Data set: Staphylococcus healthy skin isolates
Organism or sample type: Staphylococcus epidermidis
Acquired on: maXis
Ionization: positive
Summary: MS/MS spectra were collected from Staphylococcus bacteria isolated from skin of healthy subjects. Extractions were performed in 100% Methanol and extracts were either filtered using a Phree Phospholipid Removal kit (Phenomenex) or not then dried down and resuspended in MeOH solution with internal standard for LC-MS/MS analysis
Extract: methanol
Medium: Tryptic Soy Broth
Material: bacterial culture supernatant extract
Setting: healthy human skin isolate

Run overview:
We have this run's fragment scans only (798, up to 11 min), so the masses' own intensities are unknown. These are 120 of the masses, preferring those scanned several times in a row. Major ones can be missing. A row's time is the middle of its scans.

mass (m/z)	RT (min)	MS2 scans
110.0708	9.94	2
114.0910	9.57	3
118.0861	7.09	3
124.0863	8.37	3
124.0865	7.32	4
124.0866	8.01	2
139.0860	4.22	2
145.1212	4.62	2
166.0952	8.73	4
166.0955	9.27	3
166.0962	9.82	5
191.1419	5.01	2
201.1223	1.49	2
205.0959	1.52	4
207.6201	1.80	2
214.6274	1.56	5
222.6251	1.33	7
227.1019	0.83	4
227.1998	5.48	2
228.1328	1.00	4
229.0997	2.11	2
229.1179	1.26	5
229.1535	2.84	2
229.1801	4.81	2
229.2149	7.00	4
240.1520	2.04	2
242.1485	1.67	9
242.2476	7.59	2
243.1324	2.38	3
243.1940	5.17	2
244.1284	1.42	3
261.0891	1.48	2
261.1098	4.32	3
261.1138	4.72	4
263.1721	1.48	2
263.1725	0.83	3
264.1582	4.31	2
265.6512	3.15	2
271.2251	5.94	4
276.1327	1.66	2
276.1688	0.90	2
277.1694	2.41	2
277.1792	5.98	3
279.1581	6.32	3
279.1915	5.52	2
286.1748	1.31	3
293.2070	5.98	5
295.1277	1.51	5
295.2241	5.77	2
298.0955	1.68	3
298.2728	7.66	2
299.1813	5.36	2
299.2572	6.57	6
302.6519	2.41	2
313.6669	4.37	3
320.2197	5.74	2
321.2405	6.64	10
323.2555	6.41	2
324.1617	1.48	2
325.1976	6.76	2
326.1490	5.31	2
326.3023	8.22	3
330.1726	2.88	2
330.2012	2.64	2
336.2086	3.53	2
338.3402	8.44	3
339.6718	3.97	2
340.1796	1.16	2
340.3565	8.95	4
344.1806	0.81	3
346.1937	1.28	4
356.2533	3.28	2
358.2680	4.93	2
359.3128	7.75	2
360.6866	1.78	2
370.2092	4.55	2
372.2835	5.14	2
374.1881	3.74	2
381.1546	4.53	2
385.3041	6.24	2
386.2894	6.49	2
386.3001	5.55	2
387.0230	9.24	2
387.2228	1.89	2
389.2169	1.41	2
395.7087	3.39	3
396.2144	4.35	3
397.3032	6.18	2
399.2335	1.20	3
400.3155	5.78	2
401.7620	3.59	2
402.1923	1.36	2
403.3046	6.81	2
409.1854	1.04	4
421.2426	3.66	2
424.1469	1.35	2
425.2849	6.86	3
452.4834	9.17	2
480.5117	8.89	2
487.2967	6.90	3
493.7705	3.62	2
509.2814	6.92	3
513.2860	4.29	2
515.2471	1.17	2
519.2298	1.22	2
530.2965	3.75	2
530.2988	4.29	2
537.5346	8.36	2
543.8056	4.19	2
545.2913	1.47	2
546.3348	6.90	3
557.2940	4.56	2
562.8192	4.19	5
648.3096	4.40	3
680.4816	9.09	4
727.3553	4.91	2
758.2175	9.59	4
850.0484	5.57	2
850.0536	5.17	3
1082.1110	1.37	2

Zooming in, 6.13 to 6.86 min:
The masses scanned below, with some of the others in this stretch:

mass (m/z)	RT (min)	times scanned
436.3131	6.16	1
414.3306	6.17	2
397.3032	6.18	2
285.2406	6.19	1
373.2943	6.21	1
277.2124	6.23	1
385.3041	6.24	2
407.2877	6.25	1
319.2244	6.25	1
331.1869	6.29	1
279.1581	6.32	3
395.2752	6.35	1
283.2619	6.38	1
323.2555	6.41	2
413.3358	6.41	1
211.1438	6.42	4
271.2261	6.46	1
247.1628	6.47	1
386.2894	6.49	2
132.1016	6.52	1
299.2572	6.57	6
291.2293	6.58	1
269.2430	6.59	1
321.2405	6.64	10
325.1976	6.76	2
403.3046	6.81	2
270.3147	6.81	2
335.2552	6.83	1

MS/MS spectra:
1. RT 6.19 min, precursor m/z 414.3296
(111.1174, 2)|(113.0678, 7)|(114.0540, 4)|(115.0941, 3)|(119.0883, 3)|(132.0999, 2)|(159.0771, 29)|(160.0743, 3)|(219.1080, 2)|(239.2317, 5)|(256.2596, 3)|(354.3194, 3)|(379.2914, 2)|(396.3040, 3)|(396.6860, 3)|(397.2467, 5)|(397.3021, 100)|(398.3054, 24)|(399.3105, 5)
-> Likely formula C22H43N3O4 ([M+H]+, ion C22H44N3O4+).
Annotated peaks:
  114.0540 = C5H8NO2+
  159.0771 = C6H11N2O3+
  397.3021 = C22H41N2O4+ loss of NH3
Ranked candidates for C22H43N3O4 [M+H]+:
  Citrulline-C16:0, CCCCCCCCCCCCCCCC(=O)NC(CCCNC(N)=O)C(=O)O (in silico) (17%)
  none of these (83%)

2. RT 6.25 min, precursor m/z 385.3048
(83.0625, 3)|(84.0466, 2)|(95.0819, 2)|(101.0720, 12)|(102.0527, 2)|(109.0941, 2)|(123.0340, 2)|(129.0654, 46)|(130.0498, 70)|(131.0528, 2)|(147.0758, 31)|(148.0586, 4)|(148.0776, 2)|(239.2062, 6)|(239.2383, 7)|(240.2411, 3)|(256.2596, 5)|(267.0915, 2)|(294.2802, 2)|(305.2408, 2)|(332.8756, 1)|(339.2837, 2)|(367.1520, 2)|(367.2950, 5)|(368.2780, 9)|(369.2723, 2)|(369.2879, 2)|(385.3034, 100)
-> [M+H]+ of C21H40N2O4; probably Gln-C16:0, CCCCCCCCCCCCCCCC(=O)NC(CCC(N)=O)C(=O)O or a near isomer.
Annotated peaks:
  101.0720 = C4H9N2O+
  129.0654 = C5H9N2O2+
  130.0498 = C5H8NO3+
  147.0758 = C5H11N2O3+
  148.0586 = C5H10NO4+
  239.2383 = C16H31O+ loss of C5H10N2O3
  367.2950 = C21H39N2O3+ loss of H2O
  368.2780 = C21H38NO4+ loss of NH3
  385.3034 = precursor

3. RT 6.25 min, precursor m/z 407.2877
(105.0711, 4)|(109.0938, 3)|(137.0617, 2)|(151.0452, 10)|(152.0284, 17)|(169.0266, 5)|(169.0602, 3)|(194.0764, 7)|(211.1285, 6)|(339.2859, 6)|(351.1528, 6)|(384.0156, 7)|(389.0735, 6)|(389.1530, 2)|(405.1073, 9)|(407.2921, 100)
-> Comes out with scan 2, and together they fit one molecule, C21H40N2O4, as [M+H]+ there and [M+Na]+ here. So this ion is probably C21H40N2NaO4+.

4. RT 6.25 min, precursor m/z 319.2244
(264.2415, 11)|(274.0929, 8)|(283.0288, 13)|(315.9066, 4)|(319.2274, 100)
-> Tentative composition C18H32NaO3+. This ion alone may not settle the call.

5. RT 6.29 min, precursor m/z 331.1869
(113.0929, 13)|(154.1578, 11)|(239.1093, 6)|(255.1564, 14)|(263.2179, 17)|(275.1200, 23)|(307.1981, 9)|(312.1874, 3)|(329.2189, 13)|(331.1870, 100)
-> Tentative composition C20H27O4+. A better scan would help confirm this.

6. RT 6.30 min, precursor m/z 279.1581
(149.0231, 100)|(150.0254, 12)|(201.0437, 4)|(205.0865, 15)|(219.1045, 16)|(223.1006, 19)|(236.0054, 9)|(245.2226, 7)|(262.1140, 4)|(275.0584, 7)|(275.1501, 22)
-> Likely formula C16H22O4 ([M+H]+, ion C16H23O4+). Class: Benzene and substituted derivatives.
Annotated peaks:
  149.0231 = C8H5O3+ loss of C8H18O
  205.0865 = C12H13O3+ loss of C4H10O
Ranked candidates for C16H22O4 [M+H]+:
  Dibutyl phthalate, CCCCOC(=O)c1ccccc1C(=O)OCCCC (39%)
  Dibutyl terephthalate, CCCCOC(=O)c1ccc(C(=O)OCCCC)cc1 (5%)
  Diisobutyl phthalate, CC(C)COC(=O)c1ccccc1C(=O)OCC(C)C (4%)
  none of these (52%)

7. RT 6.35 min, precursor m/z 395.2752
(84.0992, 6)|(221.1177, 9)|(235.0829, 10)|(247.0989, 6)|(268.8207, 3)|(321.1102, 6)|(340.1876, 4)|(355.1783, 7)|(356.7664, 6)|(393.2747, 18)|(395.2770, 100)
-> Tentative composition C21H40NaO5+. This ion alone may not settle the call.

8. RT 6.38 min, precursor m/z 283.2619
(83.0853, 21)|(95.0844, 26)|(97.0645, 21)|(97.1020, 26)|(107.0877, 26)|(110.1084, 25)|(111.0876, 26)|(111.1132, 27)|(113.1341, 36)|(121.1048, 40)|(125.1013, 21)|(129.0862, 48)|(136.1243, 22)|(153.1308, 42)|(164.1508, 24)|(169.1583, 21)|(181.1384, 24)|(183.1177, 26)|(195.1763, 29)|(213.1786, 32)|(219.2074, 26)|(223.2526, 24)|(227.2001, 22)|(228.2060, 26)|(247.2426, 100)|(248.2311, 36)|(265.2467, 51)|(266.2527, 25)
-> Neutral losses: 2 H2O to 247.2426, C4H8 to 227.2001. Fragments with one fitting formula: 113.1341 C8H17+, 97.1020 C7H13+, 83.0853 C6H11+. No formula scored well. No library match.

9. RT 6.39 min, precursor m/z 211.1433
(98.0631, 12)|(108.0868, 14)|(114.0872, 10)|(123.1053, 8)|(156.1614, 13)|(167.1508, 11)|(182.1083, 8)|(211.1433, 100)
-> Tentative composition C11H19N2O2+.

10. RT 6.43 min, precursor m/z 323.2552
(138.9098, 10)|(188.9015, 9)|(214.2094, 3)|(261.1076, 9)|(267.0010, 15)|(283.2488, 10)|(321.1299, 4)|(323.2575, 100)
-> Tentative composition C20H35O3+. A better scan would help confirm this.

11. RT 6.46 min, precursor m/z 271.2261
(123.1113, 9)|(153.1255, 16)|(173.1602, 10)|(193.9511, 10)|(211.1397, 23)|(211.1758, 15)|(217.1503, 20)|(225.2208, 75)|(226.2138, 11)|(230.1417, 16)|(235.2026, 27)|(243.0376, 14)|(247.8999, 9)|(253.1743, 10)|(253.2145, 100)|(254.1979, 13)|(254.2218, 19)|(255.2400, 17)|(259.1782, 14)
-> Tentative composition C16H31O3+.
Annotated peaks:
  153.1255 = C10H17O+ loss of C6H14O2
  225.2208 = C15H29O+ loss of CH2O2
  235.2026 = C16H27O+ loss of 2 H2O
  253.2145 = C16H29O2+ loss of H2O

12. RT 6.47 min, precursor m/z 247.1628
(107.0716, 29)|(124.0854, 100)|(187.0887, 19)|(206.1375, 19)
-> Tentative composition C12H19N6+. A better scan would help confirm this.
Annotated peaks:
  124.0854 = C6H10N3+ loss of C6H9N3
  206.1375 = C10H16N5+ loss of C2H3N

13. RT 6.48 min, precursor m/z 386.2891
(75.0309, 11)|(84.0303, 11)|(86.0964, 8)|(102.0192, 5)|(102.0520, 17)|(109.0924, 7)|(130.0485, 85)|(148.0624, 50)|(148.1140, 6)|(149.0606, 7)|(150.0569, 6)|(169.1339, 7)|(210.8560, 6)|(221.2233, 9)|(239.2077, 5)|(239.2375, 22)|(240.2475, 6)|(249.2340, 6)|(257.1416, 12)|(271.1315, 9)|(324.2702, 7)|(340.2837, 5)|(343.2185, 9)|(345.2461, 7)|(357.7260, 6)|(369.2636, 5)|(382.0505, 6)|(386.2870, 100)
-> Tentatively N-Palmitoyl glutamic acid, CCCCCCCCCCCCCCCC(=O)NC(CCC(=O)O)C(=O)O or a related isomer (C21H39NO5, [M+H]+).
Annotated peaks:
  86.0964 = C5H12N+
  102.0192 = C3H4NO3+
  130.0485 = C5H8NO3+
  149.0606 = C9H9O2+
  239.2375 = C16H31O+ loss of C5H9NO4
  340.2837 = C20H38NO3+ loss of CH2O2
  369.2636 = C21H37O5+ loss of NH3
  386.2870 = precursor
Ranked candidates for C21H39NO5 [M+H]+:
  N-Palmitoyl glutamic acid, CCCCCCCCCCCCCCCC(=O)NC(CCC(=O)O)C(=O)O (42%)
  none of these (58%)

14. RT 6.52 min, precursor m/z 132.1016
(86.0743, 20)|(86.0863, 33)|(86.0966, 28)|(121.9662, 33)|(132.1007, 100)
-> Likely formula C6H13NO2 ([M+H]+, ion C6H14NO2+).

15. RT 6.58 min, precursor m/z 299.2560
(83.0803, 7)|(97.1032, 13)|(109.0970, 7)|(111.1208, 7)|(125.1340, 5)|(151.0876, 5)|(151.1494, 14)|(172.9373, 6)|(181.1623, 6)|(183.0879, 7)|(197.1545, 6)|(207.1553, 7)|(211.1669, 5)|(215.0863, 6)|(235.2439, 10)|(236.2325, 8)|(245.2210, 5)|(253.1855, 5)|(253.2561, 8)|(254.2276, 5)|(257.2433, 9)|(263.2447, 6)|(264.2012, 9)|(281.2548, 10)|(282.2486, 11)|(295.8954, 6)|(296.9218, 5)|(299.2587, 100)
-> Tentative composition C18H35O3+.

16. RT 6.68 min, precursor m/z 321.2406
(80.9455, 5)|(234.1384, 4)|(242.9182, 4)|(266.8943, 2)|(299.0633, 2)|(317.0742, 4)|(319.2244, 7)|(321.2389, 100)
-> Ion formula C18H34NaO3+; adduct and structure open. This ion alone may not settle the call.

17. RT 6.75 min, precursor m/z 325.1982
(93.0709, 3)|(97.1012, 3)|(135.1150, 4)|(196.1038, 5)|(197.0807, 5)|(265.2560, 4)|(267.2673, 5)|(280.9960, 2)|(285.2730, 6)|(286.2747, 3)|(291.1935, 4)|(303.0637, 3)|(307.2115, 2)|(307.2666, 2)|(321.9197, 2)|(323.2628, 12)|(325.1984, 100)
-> Ion formula C16H30NaO5+; adduct and structure open. This ion alone may not settle the call.

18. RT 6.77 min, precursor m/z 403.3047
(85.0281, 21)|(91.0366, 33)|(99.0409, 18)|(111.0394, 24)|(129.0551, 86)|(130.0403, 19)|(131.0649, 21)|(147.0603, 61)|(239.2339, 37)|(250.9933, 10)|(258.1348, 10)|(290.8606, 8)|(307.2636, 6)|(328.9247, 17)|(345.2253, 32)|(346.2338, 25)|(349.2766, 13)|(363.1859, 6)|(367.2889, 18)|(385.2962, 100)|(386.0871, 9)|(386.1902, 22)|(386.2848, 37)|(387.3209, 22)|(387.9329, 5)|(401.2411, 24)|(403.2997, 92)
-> Tentative composition C22H43O6+.
Annotated peaks:
  85.0281 = C4H5O2+
  129.0551 = C6H9O3+
  239.2339 = C16H31O+ loss of C6H12O5
  307.2636 = C20H35O2+
  345.2253 = C18H33O6+ loss of C4H10
  349.2766 = C22H37O3+ loss of 3 H2O
  385.2962 = C22H41O5+ loss of H2O

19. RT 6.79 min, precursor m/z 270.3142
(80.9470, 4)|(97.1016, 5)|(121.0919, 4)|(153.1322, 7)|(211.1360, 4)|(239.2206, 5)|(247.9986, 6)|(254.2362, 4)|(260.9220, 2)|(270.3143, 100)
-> Tentative composition C18H40N+.

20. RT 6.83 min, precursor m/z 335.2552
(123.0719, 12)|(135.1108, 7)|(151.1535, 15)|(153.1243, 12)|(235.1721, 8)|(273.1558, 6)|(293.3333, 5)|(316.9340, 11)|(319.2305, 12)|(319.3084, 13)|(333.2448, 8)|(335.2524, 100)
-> Tentative composition C19H36NaO3+. This ion alone may not settle the call.

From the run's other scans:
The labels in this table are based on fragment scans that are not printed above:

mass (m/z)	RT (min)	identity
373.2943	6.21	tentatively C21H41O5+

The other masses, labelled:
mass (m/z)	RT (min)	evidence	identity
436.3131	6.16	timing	probably [M+Na]+ of the molecule that gives 414.3306 (C22H43N3O4)
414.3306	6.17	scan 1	probably C22H43N3O4 [M+H]+
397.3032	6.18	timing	probably [M+H-NH3]+ of the molecule that gives 414.3306 (C22H43N3O4)
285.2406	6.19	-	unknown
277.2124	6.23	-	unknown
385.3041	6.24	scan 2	likely Gln-C16:0 or an isomer, C21H40N2O4 [M+H]+
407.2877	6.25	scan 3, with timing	probably [M+Na]+ of the molecule that gives 385.3041 (likely Gln-C16:0 or an isomer)
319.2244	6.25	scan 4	tentatively C18H32NaO3+
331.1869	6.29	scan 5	tentatively C20H27O4+
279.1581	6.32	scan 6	probably C16H22O4 [M+H]+
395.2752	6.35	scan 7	tentatively C21H40NaO5+
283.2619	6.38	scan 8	unknown
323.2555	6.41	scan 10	tentatively C20H35O3+
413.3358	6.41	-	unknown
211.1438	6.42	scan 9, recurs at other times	tentatively C11H19N2O2+ (perhaps background, or a peak's tail)
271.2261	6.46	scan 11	tentatively C16H31O3+
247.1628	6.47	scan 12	tentatively C12H19N6+
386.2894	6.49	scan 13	tentatively N-Palmitoyl glutamic acid or an isomer, C21H39NO5 [M+H]+
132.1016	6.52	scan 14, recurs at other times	probably C6H13NO2 [M+H]+ (perhaps background, or a peak's tail)
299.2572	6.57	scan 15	tentatively C18H35O3+
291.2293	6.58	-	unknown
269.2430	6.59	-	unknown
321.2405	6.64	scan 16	probably C18H34NaO3+
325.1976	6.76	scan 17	probably C16H30NaO5+
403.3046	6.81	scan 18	tentatively C22H43O6+
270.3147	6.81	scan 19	tentatively C18H40N+
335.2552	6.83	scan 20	tentatively C19H36NaO3+

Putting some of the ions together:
- At 6.17 min, 3 masses probably come from one molecule, C22H43N3O4: 414.3306 [M+H]+, 436.3131 [M+Na]+ and 397.3032 [M+H-NH3]+.
- At 6.24 min, 2 masses probably come from one molecule, likely Gln-C16:0 or an isomer (C21H40N2O4): 385.3041 [M+H]+ and 407.2877 [M+Na]+.